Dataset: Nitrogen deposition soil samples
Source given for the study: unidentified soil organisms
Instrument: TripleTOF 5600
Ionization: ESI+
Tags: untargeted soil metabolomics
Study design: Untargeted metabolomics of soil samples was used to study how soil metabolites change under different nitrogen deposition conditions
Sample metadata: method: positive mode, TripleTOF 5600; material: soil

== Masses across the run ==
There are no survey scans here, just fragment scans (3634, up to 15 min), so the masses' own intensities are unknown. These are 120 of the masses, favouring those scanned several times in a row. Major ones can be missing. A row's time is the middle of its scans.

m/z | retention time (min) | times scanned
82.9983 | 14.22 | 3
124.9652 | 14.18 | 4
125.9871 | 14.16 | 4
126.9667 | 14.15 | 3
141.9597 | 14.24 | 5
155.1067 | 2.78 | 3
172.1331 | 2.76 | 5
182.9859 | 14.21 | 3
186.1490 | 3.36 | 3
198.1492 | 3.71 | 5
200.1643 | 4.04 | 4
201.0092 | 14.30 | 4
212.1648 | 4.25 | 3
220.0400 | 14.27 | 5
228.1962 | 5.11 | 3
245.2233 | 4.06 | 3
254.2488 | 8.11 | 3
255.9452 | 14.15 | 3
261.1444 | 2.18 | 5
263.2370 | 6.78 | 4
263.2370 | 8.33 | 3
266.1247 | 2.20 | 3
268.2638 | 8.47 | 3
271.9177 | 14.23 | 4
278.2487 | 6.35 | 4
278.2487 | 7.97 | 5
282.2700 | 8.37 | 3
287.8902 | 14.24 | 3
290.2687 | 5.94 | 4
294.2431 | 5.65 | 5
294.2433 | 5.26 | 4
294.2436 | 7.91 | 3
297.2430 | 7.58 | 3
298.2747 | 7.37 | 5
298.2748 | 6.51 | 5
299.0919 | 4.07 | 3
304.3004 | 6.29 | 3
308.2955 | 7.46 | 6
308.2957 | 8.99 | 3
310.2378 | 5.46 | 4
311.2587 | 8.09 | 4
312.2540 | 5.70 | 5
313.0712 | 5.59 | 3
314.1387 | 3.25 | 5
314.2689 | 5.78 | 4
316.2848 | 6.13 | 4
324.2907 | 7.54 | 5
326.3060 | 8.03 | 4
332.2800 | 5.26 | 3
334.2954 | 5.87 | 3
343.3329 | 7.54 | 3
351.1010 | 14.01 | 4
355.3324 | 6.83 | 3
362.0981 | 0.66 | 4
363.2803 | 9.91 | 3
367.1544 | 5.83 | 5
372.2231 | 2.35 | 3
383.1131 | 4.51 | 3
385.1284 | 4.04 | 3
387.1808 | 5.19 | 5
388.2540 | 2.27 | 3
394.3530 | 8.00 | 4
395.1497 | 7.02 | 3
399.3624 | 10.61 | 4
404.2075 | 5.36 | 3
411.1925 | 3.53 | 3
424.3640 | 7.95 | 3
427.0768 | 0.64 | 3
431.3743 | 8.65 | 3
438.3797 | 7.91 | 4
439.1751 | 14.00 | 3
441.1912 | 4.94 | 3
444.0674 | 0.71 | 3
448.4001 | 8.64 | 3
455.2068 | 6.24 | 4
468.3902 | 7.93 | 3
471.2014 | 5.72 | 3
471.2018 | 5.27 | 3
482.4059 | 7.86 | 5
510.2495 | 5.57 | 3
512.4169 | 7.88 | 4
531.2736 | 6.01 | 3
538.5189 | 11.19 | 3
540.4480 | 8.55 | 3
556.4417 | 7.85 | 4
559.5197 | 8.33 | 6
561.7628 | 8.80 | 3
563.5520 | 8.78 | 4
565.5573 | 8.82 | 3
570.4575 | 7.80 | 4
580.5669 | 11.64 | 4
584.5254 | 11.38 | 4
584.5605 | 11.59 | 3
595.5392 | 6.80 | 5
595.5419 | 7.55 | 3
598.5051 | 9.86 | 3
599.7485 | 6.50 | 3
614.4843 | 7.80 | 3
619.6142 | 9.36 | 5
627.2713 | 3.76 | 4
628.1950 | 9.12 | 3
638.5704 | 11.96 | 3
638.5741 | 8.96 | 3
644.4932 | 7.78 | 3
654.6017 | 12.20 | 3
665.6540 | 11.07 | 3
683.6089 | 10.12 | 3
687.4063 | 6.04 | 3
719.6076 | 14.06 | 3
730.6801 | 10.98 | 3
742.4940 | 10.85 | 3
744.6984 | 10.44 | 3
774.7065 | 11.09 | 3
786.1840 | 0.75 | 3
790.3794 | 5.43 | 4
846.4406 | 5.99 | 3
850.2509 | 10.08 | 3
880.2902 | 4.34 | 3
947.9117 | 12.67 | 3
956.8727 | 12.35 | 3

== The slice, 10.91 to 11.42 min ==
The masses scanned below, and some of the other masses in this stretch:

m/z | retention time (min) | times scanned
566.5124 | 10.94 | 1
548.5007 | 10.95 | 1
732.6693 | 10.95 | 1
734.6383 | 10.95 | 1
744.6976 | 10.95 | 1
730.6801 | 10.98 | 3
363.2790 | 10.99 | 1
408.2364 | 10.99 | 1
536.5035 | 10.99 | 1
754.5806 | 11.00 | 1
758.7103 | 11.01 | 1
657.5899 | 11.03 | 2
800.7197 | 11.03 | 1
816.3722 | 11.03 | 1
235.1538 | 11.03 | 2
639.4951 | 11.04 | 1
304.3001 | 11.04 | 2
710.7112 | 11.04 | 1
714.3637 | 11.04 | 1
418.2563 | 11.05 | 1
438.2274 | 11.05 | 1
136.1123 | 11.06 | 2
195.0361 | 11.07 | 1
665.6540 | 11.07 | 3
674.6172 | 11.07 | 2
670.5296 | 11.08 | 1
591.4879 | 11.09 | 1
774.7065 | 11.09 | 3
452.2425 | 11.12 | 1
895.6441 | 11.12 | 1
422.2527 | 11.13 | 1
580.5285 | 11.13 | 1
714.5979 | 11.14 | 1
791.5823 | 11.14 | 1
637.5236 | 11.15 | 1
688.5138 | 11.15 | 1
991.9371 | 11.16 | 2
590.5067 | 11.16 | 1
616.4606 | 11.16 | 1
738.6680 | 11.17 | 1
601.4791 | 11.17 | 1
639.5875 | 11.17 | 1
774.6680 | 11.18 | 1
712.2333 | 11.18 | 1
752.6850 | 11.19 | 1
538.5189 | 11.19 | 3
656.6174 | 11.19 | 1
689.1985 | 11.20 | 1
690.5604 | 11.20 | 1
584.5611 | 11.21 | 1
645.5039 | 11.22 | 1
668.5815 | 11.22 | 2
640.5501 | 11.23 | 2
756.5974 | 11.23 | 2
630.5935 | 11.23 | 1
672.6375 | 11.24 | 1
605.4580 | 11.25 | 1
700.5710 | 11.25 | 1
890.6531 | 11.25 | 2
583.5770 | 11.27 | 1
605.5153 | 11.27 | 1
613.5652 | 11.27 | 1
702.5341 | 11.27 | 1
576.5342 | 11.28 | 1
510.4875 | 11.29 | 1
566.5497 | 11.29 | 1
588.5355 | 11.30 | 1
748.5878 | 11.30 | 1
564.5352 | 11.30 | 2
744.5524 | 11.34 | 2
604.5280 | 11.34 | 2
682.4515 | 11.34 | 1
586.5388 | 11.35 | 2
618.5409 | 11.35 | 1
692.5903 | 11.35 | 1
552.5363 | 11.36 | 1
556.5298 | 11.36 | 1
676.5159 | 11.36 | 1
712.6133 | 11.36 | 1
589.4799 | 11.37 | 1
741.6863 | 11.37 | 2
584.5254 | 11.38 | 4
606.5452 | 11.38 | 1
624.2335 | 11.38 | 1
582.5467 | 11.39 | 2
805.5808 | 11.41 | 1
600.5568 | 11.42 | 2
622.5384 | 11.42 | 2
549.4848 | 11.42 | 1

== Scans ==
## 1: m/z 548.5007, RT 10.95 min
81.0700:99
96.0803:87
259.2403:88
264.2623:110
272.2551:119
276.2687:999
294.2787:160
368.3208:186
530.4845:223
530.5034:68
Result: Ion formula C35H66NO3+; adduct and structure open. Class: Sphingolipids.
Fragment ions:
- 294.2787 C19H36NO+
- 276.2687 C19H34N+
- 259.2403 C19H31+
- 96.0803 C6H10N+
- 81.0700 C6H9+

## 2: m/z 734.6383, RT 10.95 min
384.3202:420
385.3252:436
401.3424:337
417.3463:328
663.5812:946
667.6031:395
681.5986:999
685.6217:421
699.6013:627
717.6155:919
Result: Losses from the precursor: NH3 to 717.6155, H2O + NH3 to 699.6013. Candidate ion formulas, none certain: C44H84N3O5+, score 0.28. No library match.

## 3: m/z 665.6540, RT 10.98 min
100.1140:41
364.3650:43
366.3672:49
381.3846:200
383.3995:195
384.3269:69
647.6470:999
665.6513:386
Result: Ion C42H85N2O3+, likely [M+H]+ of C42H84N2O3; structure open. Class: Fatty Acyls.
Fragment ions:
- 665.6513 precursor
- 647.6470 C42H83N2O2+ loss of H2O
- 383.3995 C24H51N2O+
- 381.3846 C24H49N2O+
Structure candidates for C42H84N2O3 [M+H]+, most likely first:
- CCCCCCCCCCCCCCCCCC(=O)NCCCCCCNC(=O)CCCCCCCCCCC(O)CCCCCC (in silico) (16%)
- CCCCCCCCCCCCCCCCCC(=O)NCCCCCCNC(=O)CC(O)CCCCCCCCCCCCCCC (in silico) (4%)
- other (80%)

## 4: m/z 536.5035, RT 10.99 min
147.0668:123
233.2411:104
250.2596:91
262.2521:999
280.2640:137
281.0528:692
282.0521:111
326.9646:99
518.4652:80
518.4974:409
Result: Tentatively the lipid Cer 34:2;O2 (C34H65NO3, [M+H]+).
Fragment ions:
- 518.4974 C34H64NO2+ loss of H2O
- 280.2640 C18H34NO+
- 262.2521 C18H32N+

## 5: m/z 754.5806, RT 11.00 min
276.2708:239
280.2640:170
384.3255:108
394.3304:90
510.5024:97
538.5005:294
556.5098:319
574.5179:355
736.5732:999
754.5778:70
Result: Lipid HexCer 37:3;O3 (C43H79NO9, [M+H]+); chains and positions are not fixed.
Fragment ions:
- 754.5778 precursor
- 736.5732 C43H78NO8+ loss of H2O
- 574.5179 C37H68NO3+
- 556.5098 C37H66NO2+
- 510.5024 C36H64N+
- 394.3304 C24H44NO3+
- 384.3255 C26H42NO+
- 280.2640 C18H34NO+
- 276.2708 C19H34N+

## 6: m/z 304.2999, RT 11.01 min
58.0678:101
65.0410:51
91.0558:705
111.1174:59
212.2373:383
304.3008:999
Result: Benzododecinium, CCCCCCCCCCCC[N+](C)(C)Cc1ccccc1 or a close isomer (C21H38N, [M]+). Class: Benzene and substituted derivatives.
Fragment ions:
- 304.3008 precursor
- 212.2373 C14H30N+ loss of C7H8
- 111.1174 C8H15+
- 91.0558 C7H7+
Structure candidates for C21H38N [M]+, most likely first:
- Benzododecinium, CCCCCCCCCCCC[N+](C)(C)Cc1ccccc1 (48%)
- other (52%)

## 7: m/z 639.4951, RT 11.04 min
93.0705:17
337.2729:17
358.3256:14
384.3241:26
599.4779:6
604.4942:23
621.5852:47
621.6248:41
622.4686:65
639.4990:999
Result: Losses from the precursor: NH3 to 622.4686. Small ions: 93.0705 C7H9+. Formula: undetermined. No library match.

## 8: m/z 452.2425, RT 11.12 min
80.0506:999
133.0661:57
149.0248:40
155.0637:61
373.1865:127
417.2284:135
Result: Small ions: 80.0506 C5H6N+. Candidate ion formulas, none certain: C20H39NO8P+, score 0.27. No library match.

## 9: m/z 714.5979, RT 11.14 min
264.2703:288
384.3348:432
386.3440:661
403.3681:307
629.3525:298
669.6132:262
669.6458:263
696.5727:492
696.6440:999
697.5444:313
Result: Formula: undetermined. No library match.

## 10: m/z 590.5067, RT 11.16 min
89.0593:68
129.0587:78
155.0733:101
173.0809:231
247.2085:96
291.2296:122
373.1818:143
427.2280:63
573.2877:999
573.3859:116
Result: Best ion formula, uncertain: C35H69NNaO4+. Another ion of the same compound would help confirm this.

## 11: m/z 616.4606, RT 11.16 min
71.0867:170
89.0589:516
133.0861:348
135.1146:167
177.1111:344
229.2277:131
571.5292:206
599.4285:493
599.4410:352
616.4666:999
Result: Small ions: 89.0589 C4H9O2+, 71.0867 C5H11+. Formula: undetermined. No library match.

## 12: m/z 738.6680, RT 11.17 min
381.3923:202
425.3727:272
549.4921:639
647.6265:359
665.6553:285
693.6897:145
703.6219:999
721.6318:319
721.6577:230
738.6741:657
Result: Formula: undetermined. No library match.

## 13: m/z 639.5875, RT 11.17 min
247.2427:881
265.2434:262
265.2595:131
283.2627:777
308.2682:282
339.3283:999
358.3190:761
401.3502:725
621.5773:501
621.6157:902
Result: Best ion formula, uncertain: C40H79O5+. This scan alone may not settle the call.
Fragment ions:
- 621.5773 C40H77O4+ loss of H2O
- 339.3283 C22H43O2+
- 283.2627 C18H35O2+
- 247.2427 C18H31+

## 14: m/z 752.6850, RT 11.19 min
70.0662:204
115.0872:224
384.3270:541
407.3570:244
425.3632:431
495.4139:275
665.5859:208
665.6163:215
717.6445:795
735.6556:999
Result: Losses from the precursor: NH3 to 735.6556, H2O + NH3 to 717.6445. Small ions: 115.0872 C5H11N2O+, 70.0662 C4H8N+. Formula: undetermined. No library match.

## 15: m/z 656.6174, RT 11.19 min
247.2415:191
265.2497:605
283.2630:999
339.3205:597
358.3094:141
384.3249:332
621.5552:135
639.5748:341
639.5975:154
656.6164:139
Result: Best ion formula, uncertain: C40H82NO5+. Another ion of the same compound would help confirm this.
Fragment ions:
- 656.6164 precursor
- 639.5975 C40H79O5+ loss of NH3
- 358.3094 C24H40NO+
- 283.2630 C18H35O2+
- 247.2415 C18H31+

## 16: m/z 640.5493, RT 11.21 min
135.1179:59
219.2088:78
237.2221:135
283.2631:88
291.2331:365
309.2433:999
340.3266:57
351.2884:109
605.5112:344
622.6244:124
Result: Ion C38H74NO6+, likely [M+NH4]+ of C38H70O6; structure open.
Fragment ions:
- 605.5112 C38H69O5+ loss of H2O + NH3
- 351.2884 C22H39O3+
- 309.2433 C19H33O3+
- 291.2331 C19H31O2+
- 283.2631 C18H35O2+
- 237.2221 C16H29O+
- 135.1179 C10H15+

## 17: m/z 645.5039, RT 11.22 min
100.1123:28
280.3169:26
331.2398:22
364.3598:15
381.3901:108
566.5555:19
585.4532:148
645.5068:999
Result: Elutes with scan 16, and the two masses fit one molecule, C38H70O6, as [M+NH4]+ there and [M+Na]+ here. So this ion is probably C38H70NaO6+.

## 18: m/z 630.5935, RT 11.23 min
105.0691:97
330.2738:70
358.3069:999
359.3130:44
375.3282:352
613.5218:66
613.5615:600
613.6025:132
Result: Ion C40H76N3O2+, likely [M+NH4]+ of C40H72N2O2; structure open.

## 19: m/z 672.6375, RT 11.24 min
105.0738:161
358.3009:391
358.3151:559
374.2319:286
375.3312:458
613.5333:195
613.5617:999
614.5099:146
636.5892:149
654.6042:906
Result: Losses from the precursor: C3H9N to 613.5617. Formula: undetermined. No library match.

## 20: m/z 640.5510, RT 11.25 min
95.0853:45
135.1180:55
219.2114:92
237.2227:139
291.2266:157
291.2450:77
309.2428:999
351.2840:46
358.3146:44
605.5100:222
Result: Ion C38H74NO6+, likely [M+NH4]+ of C38H70O6; structure open.
Fragment ions:
- 605.5100 C38H69O5+ loss of H2O + NH3
- 309.2428 C19H33O3+
- 237.2227 C16H29O+
- 219.2114 C16H27+
- 135.1180 C10H15+
- 95.0853 C7H11+

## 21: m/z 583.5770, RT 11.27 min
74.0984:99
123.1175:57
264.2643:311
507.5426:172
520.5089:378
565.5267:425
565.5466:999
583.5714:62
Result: Tentatively the lipid Cer 36:1;O2 (C36H71NO3, [M+NH4]+). Another ion of the same compound would help confirm this.
Fragment ions:
- 520.5089 C34H66NO2+
- 123.1175 C9H15+

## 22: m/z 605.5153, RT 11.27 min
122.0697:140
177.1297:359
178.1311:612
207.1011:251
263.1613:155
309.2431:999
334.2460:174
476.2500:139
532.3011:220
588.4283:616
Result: Best ion formula, uncertain: C38H69O5+. Another ion of the same compound would help confirm this.

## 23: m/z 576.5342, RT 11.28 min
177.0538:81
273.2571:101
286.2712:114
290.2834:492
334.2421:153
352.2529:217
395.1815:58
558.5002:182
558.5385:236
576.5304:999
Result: Probably Cer 37:3;O2, C37H69NO3, as [M+H]+.

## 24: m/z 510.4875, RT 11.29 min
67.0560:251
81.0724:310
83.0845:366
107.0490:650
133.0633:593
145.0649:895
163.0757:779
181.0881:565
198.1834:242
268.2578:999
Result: Best ion formula, uncertain: C32H64NO3+. Another ion of the same compound would help confirm this.

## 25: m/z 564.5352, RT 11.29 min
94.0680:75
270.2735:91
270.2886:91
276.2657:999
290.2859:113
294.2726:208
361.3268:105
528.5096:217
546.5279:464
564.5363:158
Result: Ion formula C36H70NO3+; adduct and structure open. This scan alone may not settle the call.

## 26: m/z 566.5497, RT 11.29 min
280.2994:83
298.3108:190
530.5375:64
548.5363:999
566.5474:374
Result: Ion formula C36H72NO3+; adduct and structure open. Class: Sphingolipids.
Fragment ions:
- 566.5474 precursor
- 548.5363 C36H70NO2+ loss of H2O
- 298.3108 C19H40NO+
- 280.2994 C19H38N+

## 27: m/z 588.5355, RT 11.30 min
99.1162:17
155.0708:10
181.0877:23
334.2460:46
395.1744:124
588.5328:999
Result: Elutes with scan 21, and together they fit one molecule, C36H71NO3, as [M+NH4]+ there and [M+Na]+ here. Going by this scan only: Best ion formula, uncertain: C38H70NO3+. Another ion of the same compound would help confirm this.

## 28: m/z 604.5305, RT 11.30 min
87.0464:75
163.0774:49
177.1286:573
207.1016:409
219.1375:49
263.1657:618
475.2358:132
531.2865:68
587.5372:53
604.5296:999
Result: Ion formula C36H71NNaO4+; adduct and structure open. Another ion of the same compound would help confirm this.

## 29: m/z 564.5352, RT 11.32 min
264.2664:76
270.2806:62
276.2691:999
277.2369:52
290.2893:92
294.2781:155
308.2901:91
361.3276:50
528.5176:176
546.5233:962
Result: Ion formula C36H70NO3+; adduct and structure open. Class: Sphingolipids.
Fragment ions:
- 546.5233 C36H68NO2+ loss of H2O
- 528.5176 C36H66NO+ loss of 2 H2O
- 294.2781 C19H36NO+
- 276.2691 C19H34N+
- 270.2806 C17H36NO+

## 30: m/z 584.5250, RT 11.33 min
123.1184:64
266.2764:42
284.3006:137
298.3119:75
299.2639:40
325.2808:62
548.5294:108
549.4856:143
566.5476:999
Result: Ion formula C35H70NO5+; adduct and structure open. This scan alone may not settle the call. Much of the strong signal is not assigned to this ion.

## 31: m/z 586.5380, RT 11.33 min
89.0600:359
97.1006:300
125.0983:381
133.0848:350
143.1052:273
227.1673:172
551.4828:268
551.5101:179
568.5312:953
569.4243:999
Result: Losses from the precursor: H2O to 568.5312. Small ions: 97.1006 C7H13+, 89.0600 C4H9O2+. Formula: undetermined. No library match.

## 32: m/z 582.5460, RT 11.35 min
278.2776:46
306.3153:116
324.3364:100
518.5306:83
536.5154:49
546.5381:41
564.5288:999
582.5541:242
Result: Ion formula C36H72NO4+; adduct and structure open.

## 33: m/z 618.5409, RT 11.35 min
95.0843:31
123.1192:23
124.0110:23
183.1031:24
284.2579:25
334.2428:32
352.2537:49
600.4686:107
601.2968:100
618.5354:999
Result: Formula: undetermined. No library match.

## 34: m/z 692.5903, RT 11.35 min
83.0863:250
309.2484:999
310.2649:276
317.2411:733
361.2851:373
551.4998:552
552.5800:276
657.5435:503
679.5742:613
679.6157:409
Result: Small ions: 83.0863 C6H11+. Formula: undetermined. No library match.

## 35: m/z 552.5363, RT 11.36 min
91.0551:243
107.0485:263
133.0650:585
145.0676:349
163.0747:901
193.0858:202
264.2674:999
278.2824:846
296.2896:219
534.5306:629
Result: [M+H]+ of Cer 35:1;O2, C35H69NO3 (rule-based lipid annotation). Sum composition; the individual chains are not resolved.
Fragment ions:
- 534.5306 C35H68NO2+ loss of H2O
- 278.2824 C19H36N+
- 264.2674 C18H34N+
- 133.0650 C9H9O+
- 107.0485 C7H7O+
- 91.0551 C7H7+

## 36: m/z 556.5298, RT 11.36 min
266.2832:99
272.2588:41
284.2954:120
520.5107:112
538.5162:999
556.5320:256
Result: Probably Cer 34:0;O3, C34H69NO4, as [M+H]+.
Fragment ions:
- 556.5320 precursor
- 538.5162 C34H68NO3+ loss of H2O
- 520.5107 C34H66NO2+ loss of 2 H2O
- 284.2954 C18H38NO+
- 272.2588 C16H34NO2+
- 266.2832 C18H36N+

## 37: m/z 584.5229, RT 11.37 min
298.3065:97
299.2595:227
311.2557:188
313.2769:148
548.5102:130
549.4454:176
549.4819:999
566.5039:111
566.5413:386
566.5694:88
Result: Ion formula C35H70NO5+; adduct and structure open. This scan alone may not settle the call.

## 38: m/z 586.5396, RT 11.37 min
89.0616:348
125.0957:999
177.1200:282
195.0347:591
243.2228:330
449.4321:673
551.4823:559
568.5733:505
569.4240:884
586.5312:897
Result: Formula: undetermined. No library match.

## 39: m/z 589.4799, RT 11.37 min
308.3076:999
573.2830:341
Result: Best ion formula, uncertain: C35H66NaO5+.

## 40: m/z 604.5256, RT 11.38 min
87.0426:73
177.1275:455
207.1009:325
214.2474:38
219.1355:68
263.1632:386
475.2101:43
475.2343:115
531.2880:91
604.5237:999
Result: Probably Cer 36:1;O3, C36H71NO4, as [M+Na]+. Another ion of the same compound would help confirm this.
Fragment ions:
- 604.5237 precursor
- 219.1355 C12H20NaO2+
- 177.1275 C12H17O+
- 87.0426 C4H7O2+

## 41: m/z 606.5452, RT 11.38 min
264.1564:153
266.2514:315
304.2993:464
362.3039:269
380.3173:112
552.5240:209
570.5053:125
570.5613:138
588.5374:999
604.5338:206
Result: Best ion formula, uncertain: C38H72NO4+.
Fragment ions:
- 588.5374 C38H70NO3+ loss of H2O
- 380.3173 C23H42NO3+
- 362.3039 C23H40NO2+
- 304.2993 C21H38N+

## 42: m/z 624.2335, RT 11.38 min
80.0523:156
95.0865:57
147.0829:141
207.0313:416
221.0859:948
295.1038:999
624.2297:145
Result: Reads as siloxane background ion.

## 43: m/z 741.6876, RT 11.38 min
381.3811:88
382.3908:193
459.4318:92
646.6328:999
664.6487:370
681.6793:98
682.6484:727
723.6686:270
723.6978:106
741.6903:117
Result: Best ion formula, uncertain: C48H89N2O3+.
Fragment ions:
- 741.6903 precursor
- 682.6484 C46H84NO2+ loss of C2H5NO
- 646.6328 C46H80N+
- 459.4318 C30H55N2O+
- 381.3811 C24H49N2O+

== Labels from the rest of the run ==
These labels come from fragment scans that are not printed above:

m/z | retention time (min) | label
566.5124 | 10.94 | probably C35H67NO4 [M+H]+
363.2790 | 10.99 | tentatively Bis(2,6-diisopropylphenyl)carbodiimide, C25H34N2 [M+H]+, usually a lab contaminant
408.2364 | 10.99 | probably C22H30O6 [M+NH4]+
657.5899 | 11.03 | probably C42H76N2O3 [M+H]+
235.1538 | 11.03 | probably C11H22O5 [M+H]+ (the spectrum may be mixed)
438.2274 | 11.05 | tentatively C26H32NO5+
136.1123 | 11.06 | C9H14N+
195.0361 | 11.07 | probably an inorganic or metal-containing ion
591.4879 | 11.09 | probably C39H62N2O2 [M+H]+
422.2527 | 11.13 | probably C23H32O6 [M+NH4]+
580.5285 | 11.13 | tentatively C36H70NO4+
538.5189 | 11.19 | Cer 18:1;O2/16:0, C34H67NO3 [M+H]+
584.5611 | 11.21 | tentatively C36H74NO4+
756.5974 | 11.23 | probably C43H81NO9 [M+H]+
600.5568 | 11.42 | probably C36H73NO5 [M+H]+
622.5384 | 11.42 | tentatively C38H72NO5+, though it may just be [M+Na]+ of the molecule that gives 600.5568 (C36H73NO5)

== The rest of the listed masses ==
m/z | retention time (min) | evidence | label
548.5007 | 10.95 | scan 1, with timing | probably [M+H-H2O]+ of the molecule that gives 566.5124 (C35H67NO4)
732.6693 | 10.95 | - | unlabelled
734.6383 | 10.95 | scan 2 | unlabelled
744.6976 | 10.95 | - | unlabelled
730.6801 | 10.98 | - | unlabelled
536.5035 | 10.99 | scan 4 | tentatively Cer 34:2;O2, C34H65NO3 [M+H]+
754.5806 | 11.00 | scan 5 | HexCer 37:3;O3, C43H79NO9 [M+H]+
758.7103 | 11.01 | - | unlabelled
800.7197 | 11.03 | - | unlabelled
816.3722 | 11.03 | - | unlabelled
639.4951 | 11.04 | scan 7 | unlabelled
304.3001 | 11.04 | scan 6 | Benzododecinium or an isomer, C21H38N [M]+, usually a lab contaminant
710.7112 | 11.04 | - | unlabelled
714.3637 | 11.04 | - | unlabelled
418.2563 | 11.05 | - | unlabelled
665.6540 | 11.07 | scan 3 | probably C42H84N2O3 [M+H]+
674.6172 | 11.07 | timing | probably [M+NH4]+ of the molecule that gives 657.5899 (C42H76N2O3)
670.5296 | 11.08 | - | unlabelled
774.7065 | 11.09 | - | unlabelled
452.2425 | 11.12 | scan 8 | unlabelled
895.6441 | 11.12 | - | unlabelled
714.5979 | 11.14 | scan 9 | unlabelled
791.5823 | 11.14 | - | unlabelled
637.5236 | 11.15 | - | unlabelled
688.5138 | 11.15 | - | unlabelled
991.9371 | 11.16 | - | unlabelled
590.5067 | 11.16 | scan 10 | tentatively C35H69NNaO4+
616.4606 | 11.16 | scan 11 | unlabelled
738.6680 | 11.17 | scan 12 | unlabelled
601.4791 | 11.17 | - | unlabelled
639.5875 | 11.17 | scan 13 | tentatively C40H79O5+
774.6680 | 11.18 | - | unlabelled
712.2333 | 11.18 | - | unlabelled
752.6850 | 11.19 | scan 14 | unlabelled
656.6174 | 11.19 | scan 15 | tentatively C40H82NO5+
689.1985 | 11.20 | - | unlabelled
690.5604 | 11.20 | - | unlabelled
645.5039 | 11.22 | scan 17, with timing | probably [M+Na]+ of the molecule that gives 640.5501 (C38H70O6)
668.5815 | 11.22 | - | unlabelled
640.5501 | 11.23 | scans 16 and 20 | probably C38H70O6 [M+NH4]+
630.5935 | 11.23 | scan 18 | probably C40H72N2O2 [M+NH4]+
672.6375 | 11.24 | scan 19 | unlabelled
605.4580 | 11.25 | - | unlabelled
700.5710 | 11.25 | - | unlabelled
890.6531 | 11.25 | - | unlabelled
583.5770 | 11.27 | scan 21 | tentatively Cer 36:1;O2, C36H71NO3 [M+NH4]+
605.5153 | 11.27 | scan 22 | tentatively C38H69O5+
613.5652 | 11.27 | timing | probably [M+H]+ of the molecule that gives 630.5935 (C40H72N2O2)
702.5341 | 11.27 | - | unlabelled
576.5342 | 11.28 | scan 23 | likely Cer 37:3;O2, C37H69NO3 [M+H]+
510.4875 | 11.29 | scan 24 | tentatively C32H64NO3+
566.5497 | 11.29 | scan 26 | C36H72NO3+
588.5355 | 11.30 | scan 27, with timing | tentatively C38H70NO3+, though it may just be [M+Na]+ of the molecule that gives 583.5770 (tentatively Cer 36:1;O2)
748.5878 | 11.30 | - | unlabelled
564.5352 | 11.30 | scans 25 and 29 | probably C36H70NO3+
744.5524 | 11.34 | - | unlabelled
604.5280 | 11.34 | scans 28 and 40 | likely Cer 36:1;O3, C36H71NO4 [M+Na]+
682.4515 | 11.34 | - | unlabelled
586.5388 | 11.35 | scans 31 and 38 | unlabelled
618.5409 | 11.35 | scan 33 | unlabelled
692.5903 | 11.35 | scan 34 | unlabelled
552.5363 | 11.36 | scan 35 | Cer 35:1;O2, C35H69NO3 [M+H]+
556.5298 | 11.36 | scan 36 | likely Cer 34:0;O3, C34H69NO4 [M+H]+
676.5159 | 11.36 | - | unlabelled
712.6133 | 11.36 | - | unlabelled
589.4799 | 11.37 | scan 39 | tentatively C35H66NaO5+
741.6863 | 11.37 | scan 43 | tentatively C48H89N2O3+
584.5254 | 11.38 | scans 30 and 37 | probably C35H70NO5+ (the spectrum may be mixed)
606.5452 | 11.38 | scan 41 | tentatively C38H72NO4+
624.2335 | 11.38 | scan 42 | probably a siloxane background ion
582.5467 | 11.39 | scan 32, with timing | probably [M+H]+ of the molecule that gives 604.5280 (likely Cer 36:1;O3)
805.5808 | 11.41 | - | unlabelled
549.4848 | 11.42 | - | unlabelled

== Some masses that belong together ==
- At 10.94 min, 2 masses probably come from one molecule, C35H67NO4: 566.5124 [M+H]+ and 548.5007 [M+H-H2O]+.
- At 11.03 min, 2 masses probably come from one molecule, C42H76N2O3: 657.5899 [M+H]+ and 674.6172 [M+NH4]+.
- At 11.23 min, 2 masses probably come from one molecule, C38H70O6: 640.5501 [M+NH4]+ and 645.5039 [M+Na]+.
- At 11.23 min, 2 masses probably come from one molecule, C40H72N2O2: 630.5935 [M+NH4]+ and 613.5652 [M+H]+.
- At 11.34 min, 2 masses probably come from one molecule, likely Cer 36:1;O3 (C36H71NO4): 604.5280 [M+Na]+ and 582.5467 [M+H]+.